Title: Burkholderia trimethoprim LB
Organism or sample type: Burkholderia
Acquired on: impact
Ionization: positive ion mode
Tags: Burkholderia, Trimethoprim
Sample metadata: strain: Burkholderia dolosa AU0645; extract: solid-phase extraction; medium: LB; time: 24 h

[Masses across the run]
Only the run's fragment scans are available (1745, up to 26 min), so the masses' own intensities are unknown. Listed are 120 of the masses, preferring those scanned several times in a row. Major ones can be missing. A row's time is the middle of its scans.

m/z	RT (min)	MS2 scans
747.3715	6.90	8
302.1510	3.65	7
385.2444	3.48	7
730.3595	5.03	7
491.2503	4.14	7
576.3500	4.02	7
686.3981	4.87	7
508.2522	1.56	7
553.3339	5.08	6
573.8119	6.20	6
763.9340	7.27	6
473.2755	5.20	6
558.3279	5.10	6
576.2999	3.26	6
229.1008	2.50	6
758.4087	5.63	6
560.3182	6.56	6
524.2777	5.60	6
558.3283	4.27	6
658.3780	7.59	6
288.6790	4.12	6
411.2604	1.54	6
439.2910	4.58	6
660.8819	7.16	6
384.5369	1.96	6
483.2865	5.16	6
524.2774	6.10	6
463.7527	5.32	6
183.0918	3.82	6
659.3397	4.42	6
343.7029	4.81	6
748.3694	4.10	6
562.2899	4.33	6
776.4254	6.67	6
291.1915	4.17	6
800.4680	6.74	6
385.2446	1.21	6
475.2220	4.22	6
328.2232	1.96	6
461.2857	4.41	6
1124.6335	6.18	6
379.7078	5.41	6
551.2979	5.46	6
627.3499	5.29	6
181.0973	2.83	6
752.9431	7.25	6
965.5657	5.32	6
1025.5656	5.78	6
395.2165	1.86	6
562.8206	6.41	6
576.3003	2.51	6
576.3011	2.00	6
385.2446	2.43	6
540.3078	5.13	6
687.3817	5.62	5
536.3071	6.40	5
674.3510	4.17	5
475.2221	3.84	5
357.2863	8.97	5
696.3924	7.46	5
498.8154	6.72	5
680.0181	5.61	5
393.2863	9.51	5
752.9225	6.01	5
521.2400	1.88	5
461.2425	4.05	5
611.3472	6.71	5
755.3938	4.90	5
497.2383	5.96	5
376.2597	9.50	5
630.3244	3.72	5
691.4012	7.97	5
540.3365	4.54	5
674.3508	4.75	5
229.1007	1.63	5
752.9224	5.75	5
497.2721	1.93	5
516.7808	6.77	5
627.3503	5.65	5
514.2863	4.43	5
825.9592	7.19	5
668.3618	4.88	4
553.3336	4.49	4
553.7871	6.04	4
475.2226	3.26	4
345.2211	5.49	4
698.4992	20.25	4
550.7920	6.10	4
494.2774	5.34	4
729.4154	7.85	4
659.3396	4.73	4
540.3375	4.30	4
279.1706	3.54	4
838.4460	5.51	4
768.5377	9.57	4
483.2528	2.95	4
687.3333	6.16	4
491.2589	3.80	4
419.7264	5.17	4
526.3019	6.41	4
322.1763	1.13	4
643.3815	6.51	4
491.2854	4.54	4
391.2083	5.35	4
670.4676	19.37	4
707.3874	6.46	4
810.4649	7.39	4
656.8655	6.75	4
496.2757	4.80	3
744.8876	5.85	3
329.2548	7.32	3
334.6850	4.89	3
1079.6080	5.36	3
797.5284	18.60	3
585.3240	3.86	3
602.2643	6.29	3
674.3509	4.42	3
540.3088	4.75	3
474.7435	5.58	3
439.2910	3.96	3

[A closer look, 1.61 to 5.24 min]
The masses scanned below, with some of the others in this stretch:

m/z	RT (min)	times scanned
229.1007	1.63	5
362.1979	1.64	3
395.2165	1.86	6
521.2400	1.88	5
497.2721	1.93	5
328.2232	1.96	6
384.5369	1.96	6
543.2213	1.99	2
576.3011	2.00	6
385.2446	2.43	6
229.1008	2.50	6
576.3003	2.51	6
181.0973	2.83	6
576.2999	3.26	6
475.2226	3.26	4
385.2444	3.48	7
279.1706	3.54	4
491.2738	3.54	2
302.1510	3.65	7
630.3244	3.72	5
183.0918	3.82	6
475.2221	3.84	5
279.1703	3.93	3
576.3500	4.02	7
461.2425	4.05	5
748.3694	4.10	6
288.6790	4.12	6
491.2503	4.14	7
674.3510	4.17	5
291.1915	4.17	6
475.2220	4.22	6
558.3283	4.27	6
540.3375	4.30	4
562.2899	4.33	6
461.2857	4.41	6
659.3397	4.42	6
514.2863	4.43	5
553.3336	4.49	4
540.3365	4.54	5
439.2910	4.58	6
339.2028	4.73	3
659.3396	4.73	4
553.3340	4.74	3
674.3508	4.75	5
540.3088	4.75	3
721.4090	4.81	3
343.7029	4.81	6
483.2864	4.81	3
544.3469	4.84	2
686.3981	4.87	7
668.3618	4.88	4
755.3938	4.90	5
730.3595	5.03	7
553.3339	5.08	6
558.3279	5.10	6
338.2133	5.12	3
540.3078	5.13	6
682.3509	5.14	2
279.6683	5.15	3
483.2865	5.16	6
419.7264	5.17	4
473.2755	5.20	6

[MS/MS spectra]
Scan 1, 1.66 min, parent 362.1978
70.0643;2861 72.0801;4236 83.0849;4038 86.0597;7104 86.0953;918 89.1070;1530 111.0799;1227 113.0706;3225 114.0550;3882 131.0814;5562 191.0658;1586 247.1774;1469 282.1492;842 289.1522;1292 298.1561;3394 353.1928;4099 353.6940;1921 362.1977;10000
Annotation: By mass alone: 131.0814 C5H11N2O2+, 114.0550 C5H8NO2+, 113.0706 C5H9N2O+, 89.1070 C4H13N2+, 86.0597 C4H8NO+.

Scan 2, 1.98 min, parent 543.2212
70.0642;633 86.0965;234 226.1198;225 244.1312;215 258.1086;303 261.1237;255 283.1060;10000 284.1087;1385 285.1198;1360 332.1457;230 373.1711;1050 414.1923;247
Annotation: Tentative composition C28H32N4NaO6+.
Annotated peaks: 70.0642 C4H8N+ | 283.1060 C14H16N2NaO3+ | 285.1198 C11H17N4O5+

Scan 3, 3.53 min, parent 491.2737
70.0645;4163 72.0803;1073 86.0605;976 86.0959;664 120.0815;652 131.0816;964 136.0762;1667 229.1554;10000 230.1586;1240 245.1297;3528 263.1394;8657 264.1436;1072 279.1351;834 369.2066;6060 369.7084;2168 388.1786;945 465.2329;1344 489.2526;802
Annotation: By mass alone: 136.0762 C8H10NO+, 131.0816 C5H11N2O2+, 86.0605 C4H8NO+.

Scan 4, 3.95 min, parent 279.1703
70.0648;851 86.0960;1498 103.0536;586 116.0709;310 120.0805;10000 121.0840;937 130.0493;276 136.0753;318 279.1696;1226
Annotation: [M+H]+ of C15H22N2O3; a weak lead is H-Phe-Leu-OH, CC(C)CC(NC(=O)C(N)Cc1ccccc1)C(=O)O or something close to it. Likely class: Carboxylic acids and derivatives.
Annotated peaks: 70.0648 C4H8N+ | 86.0960 C5H12N+ | 103.0536 C8H7+ | 279.1696 precursor

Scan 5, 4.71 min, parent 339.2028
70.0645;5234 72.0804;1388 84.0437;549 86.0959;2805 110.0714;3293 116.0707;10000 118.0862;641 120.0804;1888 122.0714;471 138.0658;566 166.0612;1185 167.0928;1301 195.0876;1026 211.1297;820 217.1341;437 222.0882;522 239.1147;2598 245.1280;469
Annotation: By mass alone: 167.0928 C7H11N4O+, 138.0658 C6H8N3O+, 118.0862 C5H12NO2+, 116.0707 C5H10NO2+, 110.0714 C5H8N3+, 86.0959 C5H12N+, 72.0804 C4H10N+.

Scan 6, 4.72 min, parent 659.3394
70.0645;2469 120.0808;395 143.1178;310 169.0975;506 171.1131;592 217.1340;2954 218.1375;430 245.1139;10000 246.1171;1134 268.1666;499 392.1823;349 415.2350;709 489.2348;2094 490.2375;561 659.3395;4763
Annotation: [M+H]+ of C32H46N6O9; probably CC(NC(=O)C(N)C(C)C)C(=O)N1CCCC1C(=O)NC(Cc1ccccc1)C(=O)N1CCCC1C(=O)NC(CCC(=O)O)C(=O)O or a near isomer. Likely class: Carboxylic acids and derivatives.
Annotated peaks: 70.0645 C4H8N+ | 169.0975 C8H13N2O2+ | 171.1131 C8H15N2O2+ | 217.1340 C13H17N2O+ | 415.2350 C22H31N4O4+ | 489.2348 C24H33N4O7+ | 659.3395 precursor

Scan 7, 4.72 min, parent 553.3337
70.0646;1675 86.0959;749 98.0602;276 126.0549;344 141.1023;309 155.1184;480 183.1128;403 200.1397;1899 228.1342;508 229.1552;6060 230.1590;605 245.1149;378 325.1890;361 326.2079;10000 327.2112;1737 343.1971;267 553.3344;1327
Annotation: [M+H]+ of C26H44N6O7; a weak lead is CCC(C)C(NC(=O)C(N)CC(N)=O)C(=O)N1CCCC1C(=O)N1CCCC1C(=O)NC(CC(C)C)C(=O)O or something close to it.
Annotated peaks: 70.0646 C4H8N+ | 86.0959 C5H12N+ | 155.1184 C8H15N2O+ | 183.1128 C9H15N2O2+ | 200.1397 C9H18N3O2+ | 228.1342 C10H18N3O3+ | 229.1552 C11H21N2O3+ | 326.2079 C16H28N3O4+ | 553.3344 precursor

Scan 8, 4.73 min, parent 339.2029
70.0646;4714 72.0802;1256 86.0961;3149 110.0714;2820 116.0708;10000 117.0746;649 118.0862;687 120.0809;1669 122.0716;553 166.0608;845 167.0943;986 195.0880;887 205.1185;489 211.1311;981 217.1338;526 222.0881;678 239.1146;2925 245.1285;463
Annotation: Tentative composition C16H27N4O4+. The call may need more than this one scan.
Annotated peaks: 70.0646 C4H8N+ | 72.0802 C4H10N+ | 86.0961 C5H12N+ | 110.0714 C5H8N3+ | 116.0708 C5H10NO2+ | 118.0862 C5H12NO2+ | 122.0716 C6H8N3+ | 166.0608 C7H8N3O2+ | 195.0880 C8H11N4O2+ | 205.1185 C8H17N2O4+ | 217.1338 C13H17N2O+ | 222.0881 C10H12N3O3+ | 239.1146 C10H15N4O3+ | 245.1285 C14H17N2O2+

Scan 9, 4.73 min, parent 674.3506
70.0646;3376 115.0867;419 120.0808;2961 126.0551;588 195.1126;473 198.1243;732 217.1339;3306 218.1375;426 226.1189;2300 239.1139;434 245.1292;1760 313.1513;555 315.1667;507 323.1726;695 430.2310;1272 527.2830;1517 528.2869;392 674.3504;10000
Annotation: [M+H]+ of C32H47N7O9; probably CC(C)C(NC(=O)C(CO)NC(=O)C(CCC(N)=O)NC(=O)C1CCCN1C(=O)C1CCCN1C(=O)C(N)Cc1ccccc1)C(=O)O or a near isomer. Likely class: Polypeptides.
Annotated peaks: 70.0646 C4H8N+ | 115.0867 C5H11N2O+ | 126.0551 C6H8NO2+ | 195.1126 C10H15N2O2+ | 198.1243 C9H16N3O2+ | 217.1339 C13H17N2O+ | 226.1189 C10H16N3O3+ | 239.1139 C10H15N4O3+ | 245.1292 C14H17N2O2+ | 313.1513 C13H21N4O5+ | 315.1667 C13H23N4O5+ | 323.1726 C17H25NO5+• | 430.2310 C20H34N2O8+• | 527.2830 C23H39N6O8+ | 674.3504 precursor

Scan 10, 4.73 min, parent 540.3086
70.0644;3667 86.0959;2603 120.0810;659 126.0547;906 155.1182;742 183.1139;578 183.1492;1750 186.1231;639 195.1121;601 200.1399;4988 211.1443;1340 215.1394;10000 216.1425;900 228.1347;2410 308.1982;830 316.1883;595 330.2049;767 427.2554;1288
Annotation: By mass alone: 155.1182 C8H15N2O+, 126.0547 C6H8NO2+, 86.0959 C5H12N+.

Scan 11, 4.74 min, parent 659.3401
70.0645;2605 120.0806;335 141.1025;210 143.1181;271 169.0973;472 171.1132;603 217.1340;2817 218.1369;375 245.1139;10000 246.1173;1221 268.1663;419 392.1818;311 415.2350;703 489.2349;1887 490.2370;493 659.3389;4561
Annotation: [M+H]+ of C32H46N6O9; probably CC(NC(=O)C(N)C(C)C)C(=O)N1CCCC1C(=O)NC(Cc1ccccc1)C(=O)N1CCCC1C(=O)NC(CCC(=O)O)C(=O)O or a near isomer. Likely class: Carboxylic acids and derivatives.
Annotated peaks: 70.0645 C4H8N+ | 169.0973 C8H13N2O2+ | 171.1132 C8H15N2O2+ | 217.1340 C13H17N2O+ | 268.1663 C13H22N3O3+ | 415.2350 C22H31N4O4+ | 489.2349 C24H33N4O7+ | 659.3389 precursor

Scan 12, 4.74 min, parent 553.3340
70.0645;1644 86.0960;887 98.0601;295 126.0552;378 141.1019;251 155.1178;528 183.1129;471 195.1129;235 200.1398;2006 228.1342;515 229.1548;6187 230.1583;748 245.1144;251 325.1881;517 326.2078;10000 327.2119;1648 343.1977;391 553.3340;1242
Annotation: [M+H]+ of C26H44N6O7; a weak lead is CCC(C)C(NC(=O)C(N)CC(N)=O)C(=O)N1CCCC1C(=O)N1CCCC1C(=O)NC(CC(C)C)C(=O)O or something close to it.
Annotated peaks: 70.0645 C4H8N+ | 86.0960 C5H12N+ | 155.1178 C8H15N2O+ | 183.1129 C9H15N2O2+ | 200.1398 C9H18N3O2+ | 228.1342 C10H18N3O3+ | 229.1548 C11H21N2O3+ | 326.2078 C16H28N3O4+ | 553.3340 precursor

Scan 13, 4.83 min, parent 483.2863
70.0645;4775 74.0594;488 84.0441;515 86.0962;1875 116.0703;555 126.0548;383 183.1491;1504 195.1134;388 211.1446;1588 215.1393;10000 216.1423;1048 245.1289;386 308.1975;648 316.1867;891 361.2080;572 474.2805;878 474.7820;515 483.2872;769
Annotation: By mass alone: 116.0703 C5H10NO2+, 86.0962 C5H12N+, 84.0441 C4H6NO+.

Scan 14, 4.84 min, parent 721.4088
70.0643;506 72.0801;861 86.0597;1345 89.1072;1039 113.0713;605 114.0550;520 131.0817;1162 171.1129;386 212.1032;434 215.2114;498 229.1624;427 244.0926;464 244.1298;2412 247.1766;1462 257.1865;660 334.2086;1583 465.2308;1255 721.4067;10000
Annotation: By mass alone: 171.1129 C8H15N2O2+, 131.0817 C5H11N2O2+, 114.0550 C5H8NO2+, 113.0713 C5H9N2O+, 89.1072 C4H13N2+, 86.0597 C4H8NO+.

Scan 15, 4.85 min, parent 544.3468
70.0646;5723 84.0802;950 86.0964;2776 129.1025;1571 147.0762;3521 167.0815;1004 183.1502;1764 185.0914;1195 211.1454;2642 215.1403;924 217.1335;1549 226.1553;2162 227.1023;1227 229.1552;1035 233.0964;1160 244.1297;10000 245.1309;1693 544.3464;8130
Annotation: By mass alone: 167.0815 C8H11N2O2+, 147.0762 C5H11N2O3+, 129.1025 C6H13N2O+, 86.0964 C5H12N+.

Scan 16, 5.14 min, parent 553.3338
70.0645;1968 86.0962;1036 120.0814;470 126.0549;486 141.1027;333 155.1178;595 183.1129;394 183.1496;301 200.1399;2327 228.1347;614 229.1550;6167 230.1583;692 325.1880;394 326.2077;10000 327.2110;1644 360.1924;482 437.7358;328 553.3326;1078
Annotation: [M+H]+ of C26H44N6O7; a weak lead is CCC(C)C(NC(=O)C(N)CC(N)=O)C(=O)N1CCCC1C(=O)N1CCCC1C(=O)NC(CC(C)C)C(=O)O or something close to it. Likely class: Polypeptides.
Annotated peaks: 70.0645 C4H8N+ | 86.0962 C5H12N+ | 126.0549 C6H8NO2+ | 155.1178 C8H15N2O+ | 200.1399 C9H18N3O2+ | 228.1347 C10H18N3O3+ | 229.1550 C11H21N2O3+ | 326.2077 C16H28N3O4+ | 360.1924 C19H26N3O4+ | 553.3326 precursor

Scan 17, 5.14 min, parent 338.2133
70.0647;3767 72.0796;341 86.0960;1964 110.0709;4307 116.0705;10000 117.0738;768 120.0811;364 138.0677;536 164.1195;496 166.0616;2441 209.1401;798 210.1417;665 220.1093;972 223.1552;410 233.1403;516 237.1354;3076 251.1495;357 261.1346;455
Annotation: By mass alone: 116.0705 C5H10NO2+, 110.0709 C5H8N3+, 86.0960 C5H12N+, 70.0647 C4H8N+.

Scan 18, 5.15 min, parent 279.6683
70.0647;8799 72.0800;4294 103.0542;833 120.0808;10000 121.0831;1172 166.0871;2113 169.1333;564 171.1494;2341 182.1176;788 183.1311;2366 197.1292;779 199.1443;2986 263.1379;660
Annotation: By mass alone: 70.0647 C4H8N+.

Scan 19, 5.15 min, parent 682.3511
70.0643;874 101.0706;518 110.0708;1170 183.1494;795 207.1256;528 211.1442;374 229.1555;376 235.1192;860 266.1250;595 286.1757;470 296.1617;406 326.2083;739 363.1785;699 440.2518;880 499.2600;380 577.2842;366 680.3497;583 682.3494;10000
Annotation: By mass alone: 101.0706 C4H9N2O+.

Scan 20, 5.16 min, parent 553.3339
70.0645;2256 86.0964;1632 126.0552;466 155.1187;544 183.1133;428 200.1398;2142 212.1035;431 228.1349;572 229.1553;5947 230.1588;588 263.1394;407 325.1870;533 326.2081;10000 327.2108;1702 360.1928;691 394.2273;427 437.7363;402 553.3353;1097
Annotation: [M+H]+ of C26H44N6O7; a weak lead is CCC(C)C(NC(=O)C(N)CC(N)=O)C(=O)N1CCCC1C(=O)N1CCCC1C(=O)NC(CC(C)C)C(=O)O or something close to it. Likely class: Polypeptides.
Annotated peaks: 70.0645 C4H8N+ | 86.0964 C5H12N+ | 126.0552 C6H8NO2+ | 155.1187 C8H15N2O+ | 183.1133 C9H15N2O2+ | 200.1398 C9H18N3O2+ | 212.1035 C9H14N3O3+ | 228.1349 C10H18N3O3+ | 229.1553 C11H21N2O3+ | 263.1394 C14H19N2O3+ | 325.1870 C15H25N4O4+ | 326.2081 C16H28N3O4+ | 553.3353 precursor

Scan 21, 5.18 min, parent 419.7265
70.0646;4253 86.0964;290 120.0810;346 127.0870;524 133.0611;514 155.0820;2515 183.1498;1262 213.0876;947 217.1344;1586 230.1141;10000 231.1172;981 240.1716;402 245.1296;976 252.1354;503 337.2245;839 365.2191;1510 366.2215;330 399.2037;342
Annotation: By mass alone: 155.0820 C7H11N2O2+, 127.0870 C6H11N2O+.

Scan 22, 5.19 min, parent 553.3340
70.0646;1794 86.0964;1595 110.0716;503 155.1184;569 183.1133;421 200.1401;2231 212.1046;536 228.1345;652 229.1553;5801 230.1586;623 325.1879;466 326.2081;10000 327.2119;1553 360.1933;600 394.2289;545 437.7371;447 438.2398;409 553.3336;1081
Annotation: [M+H]+ of C26H44N6O7; a weak lead is CCC(C)C(NC(=O)C(N)CC(N)=O)C(=O)N1CCCC1C(=O)N1CCCC1C(=O)NC(CC(C)C)C(=O)O or something close to it.
Annotated peaks: 70.0646 C4H8N+ | 86.0964 C5H12N+ | 110.0716 C5H8N3+ | 155.1184 C8H15N2O+ | 183.1133 C9H15N2O2+ | 200.1401 C9H18N3O2+ | 228.1345 C10H18N3O3+ | 229.1553 C11H21N2O3+ | 325.1879 C15H25N4O4+ | 326.2081 C16H28N3O4+ | 394.2289 C15H32N5O7+ | 438.2398 C25H32N3O4+ | 553.3336 precursor

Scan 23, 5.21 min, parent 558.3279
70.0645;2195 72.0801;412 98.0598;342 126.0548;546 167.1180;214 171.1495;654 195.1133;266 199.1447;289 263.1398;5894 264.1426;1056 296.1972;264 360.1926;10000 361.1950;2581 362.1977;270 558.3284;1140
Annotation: [M+H]+ of C29H43N5O6; probably CC(C)C(N)C(=O)NC(C(=O)N1CCCC1C(=O)N1CCCC1C(=O)NC(Cc1ccccc1)C(=O)O)C(C)C or a near isomer. Likely class: Polypeptides.
Annotated peaks: 70.0645 C4H8N+ | 72.0801 C4H10N+ | 126.0548 C6H8NO2+ | 171.1495 C9H19N2O+ | 263.1398 C14H19N2O3+ | 360.1926 C19H26N3O4+ | 558.3284 precursor

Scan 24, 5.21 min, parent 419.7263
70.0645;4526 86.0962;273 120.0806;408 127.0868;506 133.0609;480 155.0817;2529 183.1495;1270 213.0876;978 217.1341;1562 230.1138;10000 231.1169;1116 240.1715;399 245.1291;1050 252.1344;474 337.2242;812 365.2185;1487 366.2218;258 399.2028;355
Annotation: By mass alone: 155.0817 C7H11N2O2+, 127.0868 C6H11N2O+.

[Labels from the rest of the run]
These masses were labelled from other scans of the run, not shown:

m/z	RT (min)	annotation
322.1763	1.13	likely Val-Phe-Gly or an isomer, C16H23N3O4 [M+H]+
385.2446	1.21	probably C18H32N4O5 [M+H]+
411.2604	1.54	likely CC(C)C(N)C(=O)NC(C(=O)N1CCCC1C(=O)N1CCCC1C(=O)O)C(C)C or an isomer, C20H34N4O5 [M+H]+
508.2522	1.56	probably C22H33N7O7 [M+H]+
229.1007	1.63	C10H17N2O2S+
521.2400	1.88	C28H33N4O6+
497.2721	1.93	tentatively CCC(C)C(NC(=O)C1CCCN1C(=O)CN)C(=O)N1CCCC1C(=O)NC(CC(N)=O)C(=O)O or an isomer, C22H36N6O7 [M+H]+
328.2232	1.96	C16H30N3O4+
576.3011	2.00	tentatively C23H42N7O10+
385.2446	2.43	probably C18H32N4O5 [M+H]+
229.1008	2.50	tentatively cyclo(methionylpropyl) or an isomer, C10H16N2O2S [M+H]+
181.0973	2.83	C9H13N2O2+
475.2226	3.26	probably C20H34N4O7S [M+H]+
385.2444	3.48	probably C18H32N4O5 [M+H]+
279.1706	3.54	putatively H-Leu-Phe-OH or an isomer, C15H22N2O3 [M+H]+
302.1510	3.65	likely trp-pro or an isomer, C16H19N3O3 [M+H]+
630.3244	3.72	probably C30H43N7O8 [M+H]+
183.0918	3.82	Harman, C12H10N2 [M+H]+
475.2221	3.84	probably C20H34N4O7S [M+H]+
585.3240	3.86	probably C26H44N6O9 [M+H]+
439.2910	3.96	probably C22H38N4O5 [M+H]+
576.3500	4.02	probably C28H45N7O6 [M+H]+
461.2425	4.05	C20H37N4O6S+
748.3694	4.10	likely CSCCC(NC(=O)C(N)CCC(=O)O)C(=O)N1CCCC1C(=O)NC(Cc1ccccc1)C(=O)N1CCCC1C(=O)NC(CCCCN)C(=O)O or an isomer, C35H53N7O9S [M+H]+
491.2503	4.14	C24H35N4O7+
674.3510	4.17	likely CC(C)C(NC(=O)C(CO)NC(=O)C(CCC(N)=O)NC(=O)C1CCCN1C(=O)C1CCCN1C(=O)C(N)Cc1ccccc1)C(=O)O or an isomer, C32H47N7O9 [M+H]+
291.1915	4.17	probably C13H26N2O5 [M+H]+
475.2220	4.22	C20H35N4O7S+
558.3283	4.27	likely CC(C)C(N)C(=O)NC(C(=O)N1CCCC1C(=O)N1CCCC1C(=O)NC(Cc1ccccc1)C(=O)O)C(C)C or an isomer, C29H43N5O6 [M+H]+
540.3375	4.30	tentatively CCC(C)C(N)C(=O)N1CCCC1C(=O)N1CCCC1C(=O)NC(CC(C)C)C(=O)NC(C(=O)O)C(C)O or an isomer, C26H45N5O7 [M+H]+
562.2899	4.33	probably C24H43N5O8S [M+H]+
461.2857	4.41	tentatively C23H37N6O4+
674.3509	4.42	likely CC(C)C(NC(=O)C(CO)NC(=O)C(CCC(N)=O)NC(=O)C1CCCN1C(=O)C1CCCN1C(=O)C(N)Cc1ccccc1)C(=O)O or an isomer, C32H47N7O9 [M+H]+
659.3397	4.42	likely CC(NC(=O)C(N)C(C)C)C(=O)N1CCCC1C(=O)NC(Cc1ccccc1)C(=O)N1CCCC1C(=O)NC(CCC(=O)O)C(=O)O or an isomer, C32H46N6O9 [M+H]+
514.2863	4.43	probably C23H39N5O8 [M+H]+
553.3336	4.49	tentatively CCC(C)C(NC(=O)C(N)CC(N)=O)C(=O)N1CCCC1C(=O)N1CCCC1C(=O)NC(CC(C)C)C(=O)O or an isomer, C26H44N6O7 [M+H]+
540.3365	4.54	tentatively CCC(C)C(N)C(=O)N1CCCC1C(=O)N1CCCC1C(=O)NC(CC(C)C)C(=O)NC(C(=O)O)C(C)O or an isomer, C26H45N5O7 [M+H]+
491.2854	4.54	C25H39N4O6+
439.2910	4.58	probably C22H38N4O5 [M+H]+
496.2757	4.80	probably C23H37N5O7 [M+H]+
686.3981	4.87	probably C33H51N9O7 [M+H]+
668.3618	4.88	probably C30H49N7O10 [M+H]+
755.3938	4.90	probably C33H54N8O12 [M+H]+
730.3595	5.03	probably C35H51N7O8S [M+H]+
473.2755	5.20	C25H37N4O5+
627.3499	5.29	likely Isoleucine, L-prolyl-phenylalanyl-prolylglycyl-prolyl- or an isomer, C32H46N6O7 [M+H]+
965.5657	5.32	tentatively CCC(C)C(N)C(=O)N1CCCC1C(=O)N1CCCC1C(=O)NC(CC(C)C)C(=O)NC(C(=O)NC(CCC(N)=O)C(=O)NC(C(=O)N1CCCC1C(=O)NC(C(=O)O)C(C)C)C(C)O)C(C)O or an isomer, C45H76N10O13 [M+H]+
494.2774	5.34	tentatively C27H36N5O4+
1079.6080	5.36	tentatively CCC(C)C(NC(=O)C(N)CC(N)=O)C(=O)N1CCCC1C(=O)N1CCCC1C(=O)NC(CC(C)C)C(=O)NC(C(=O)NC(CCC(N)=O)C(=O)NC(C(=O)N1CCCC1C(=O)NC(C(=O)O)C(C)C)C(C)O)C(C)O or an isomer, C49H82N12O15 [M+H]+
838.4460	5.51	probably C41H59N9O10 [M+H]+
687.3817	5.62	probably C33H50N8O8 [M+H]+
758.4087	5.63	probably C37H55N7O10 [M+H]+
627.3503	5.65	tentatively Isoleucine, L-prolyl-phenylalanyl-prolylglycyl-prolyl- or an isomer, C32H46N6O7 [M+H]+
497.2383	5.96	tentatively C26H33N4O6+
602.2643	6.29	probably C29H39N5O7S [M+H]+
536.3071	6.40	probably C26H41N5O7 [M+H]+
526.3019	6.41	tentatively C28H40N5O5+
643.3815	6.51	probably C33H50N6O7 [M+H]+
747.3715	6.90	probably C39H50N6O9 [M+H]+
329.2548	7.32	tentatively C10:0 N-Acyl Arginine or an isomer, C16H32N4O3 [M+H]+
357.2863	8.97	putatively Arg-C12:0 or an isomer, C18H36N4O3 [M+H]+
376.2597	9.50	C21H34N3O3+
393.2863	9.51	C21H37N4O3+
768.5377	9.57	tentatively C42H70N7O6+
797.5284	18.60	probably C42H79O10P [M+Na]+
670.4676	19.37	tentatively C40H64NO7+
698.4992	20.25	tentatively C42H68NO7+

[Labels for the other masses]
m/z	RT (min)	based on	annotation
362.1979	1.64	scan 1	unknown
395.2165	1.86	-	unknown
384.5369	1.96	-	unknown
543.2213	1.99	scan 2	tentatively C28H32N4NaO6+
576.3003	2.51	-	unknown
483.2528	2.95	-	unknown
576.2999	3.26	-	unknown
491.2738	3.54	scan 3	unknown
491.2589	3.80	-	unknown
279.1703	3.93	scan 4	tentatively H-Phe-Leu-OH or an isomer, C15H22N2O3 [M+H]+
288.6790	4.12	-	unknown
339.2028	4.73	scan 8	tentatively C16H27N4O4+
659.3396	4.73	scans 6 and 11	likely CC(NC(=O)C(N)C(C)C)C(=O)N1CCCC1C(=O)NC(Cc1ccccc1)C(=O)N1CCCC1C(=O)NC(CCC(=O)O)C(=O)O or an isomer, C32H46N6O9 [M+H]+
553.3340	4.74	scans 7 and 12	tentatively CCC(C)C(NC(=O)C(N)CC(N)=O)C(=O)N1CCCC1C(=O)N1CCCC1C(=O)NC(CC(C)C)C(=O)O or an isomer, C26H44N6O7 [M+H]+
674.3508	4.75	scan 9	likely CC(C)C(NC(=O)C(CO)NC(=O)C(CCC(N)=O)NC(=O)C1CCCN1C(=O)C1CCCN1C(=O)C(N)Cc1ccccc1)C(=O)O or an isomer, C32H47N7O9 [M+H]+
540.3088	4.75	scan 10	unknown
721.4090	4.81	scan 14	unknown
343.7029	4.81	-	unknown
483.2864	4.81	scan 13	unknown
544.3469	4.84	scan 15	unknown
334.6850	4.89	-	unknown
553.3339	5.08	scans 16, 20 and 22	tentatively CCC(C)C(NC(=O)C(N)CC(N)=O)C(=O)N1CCCC1C(=O)N1CCCC1C(=O)NC(CC(C)C)C(=O)O or an isomer, C26H44N6O7 [M+H]+
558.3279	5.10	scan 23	likely CC(C)C(N)C(=O)NC(C(=O)N1CCCC1C(=O)N1CCCC1C(=O)NC(Cc1ccccc1)C(=O)O)C(C)C or an isomer, C29H43N5O6 [M+H]+
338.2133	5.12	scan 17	unknown
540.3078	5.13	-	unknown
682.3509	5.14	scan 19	unknown
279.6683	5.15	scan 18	unknown
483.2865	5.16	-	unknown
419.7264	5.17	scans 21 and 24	unknown
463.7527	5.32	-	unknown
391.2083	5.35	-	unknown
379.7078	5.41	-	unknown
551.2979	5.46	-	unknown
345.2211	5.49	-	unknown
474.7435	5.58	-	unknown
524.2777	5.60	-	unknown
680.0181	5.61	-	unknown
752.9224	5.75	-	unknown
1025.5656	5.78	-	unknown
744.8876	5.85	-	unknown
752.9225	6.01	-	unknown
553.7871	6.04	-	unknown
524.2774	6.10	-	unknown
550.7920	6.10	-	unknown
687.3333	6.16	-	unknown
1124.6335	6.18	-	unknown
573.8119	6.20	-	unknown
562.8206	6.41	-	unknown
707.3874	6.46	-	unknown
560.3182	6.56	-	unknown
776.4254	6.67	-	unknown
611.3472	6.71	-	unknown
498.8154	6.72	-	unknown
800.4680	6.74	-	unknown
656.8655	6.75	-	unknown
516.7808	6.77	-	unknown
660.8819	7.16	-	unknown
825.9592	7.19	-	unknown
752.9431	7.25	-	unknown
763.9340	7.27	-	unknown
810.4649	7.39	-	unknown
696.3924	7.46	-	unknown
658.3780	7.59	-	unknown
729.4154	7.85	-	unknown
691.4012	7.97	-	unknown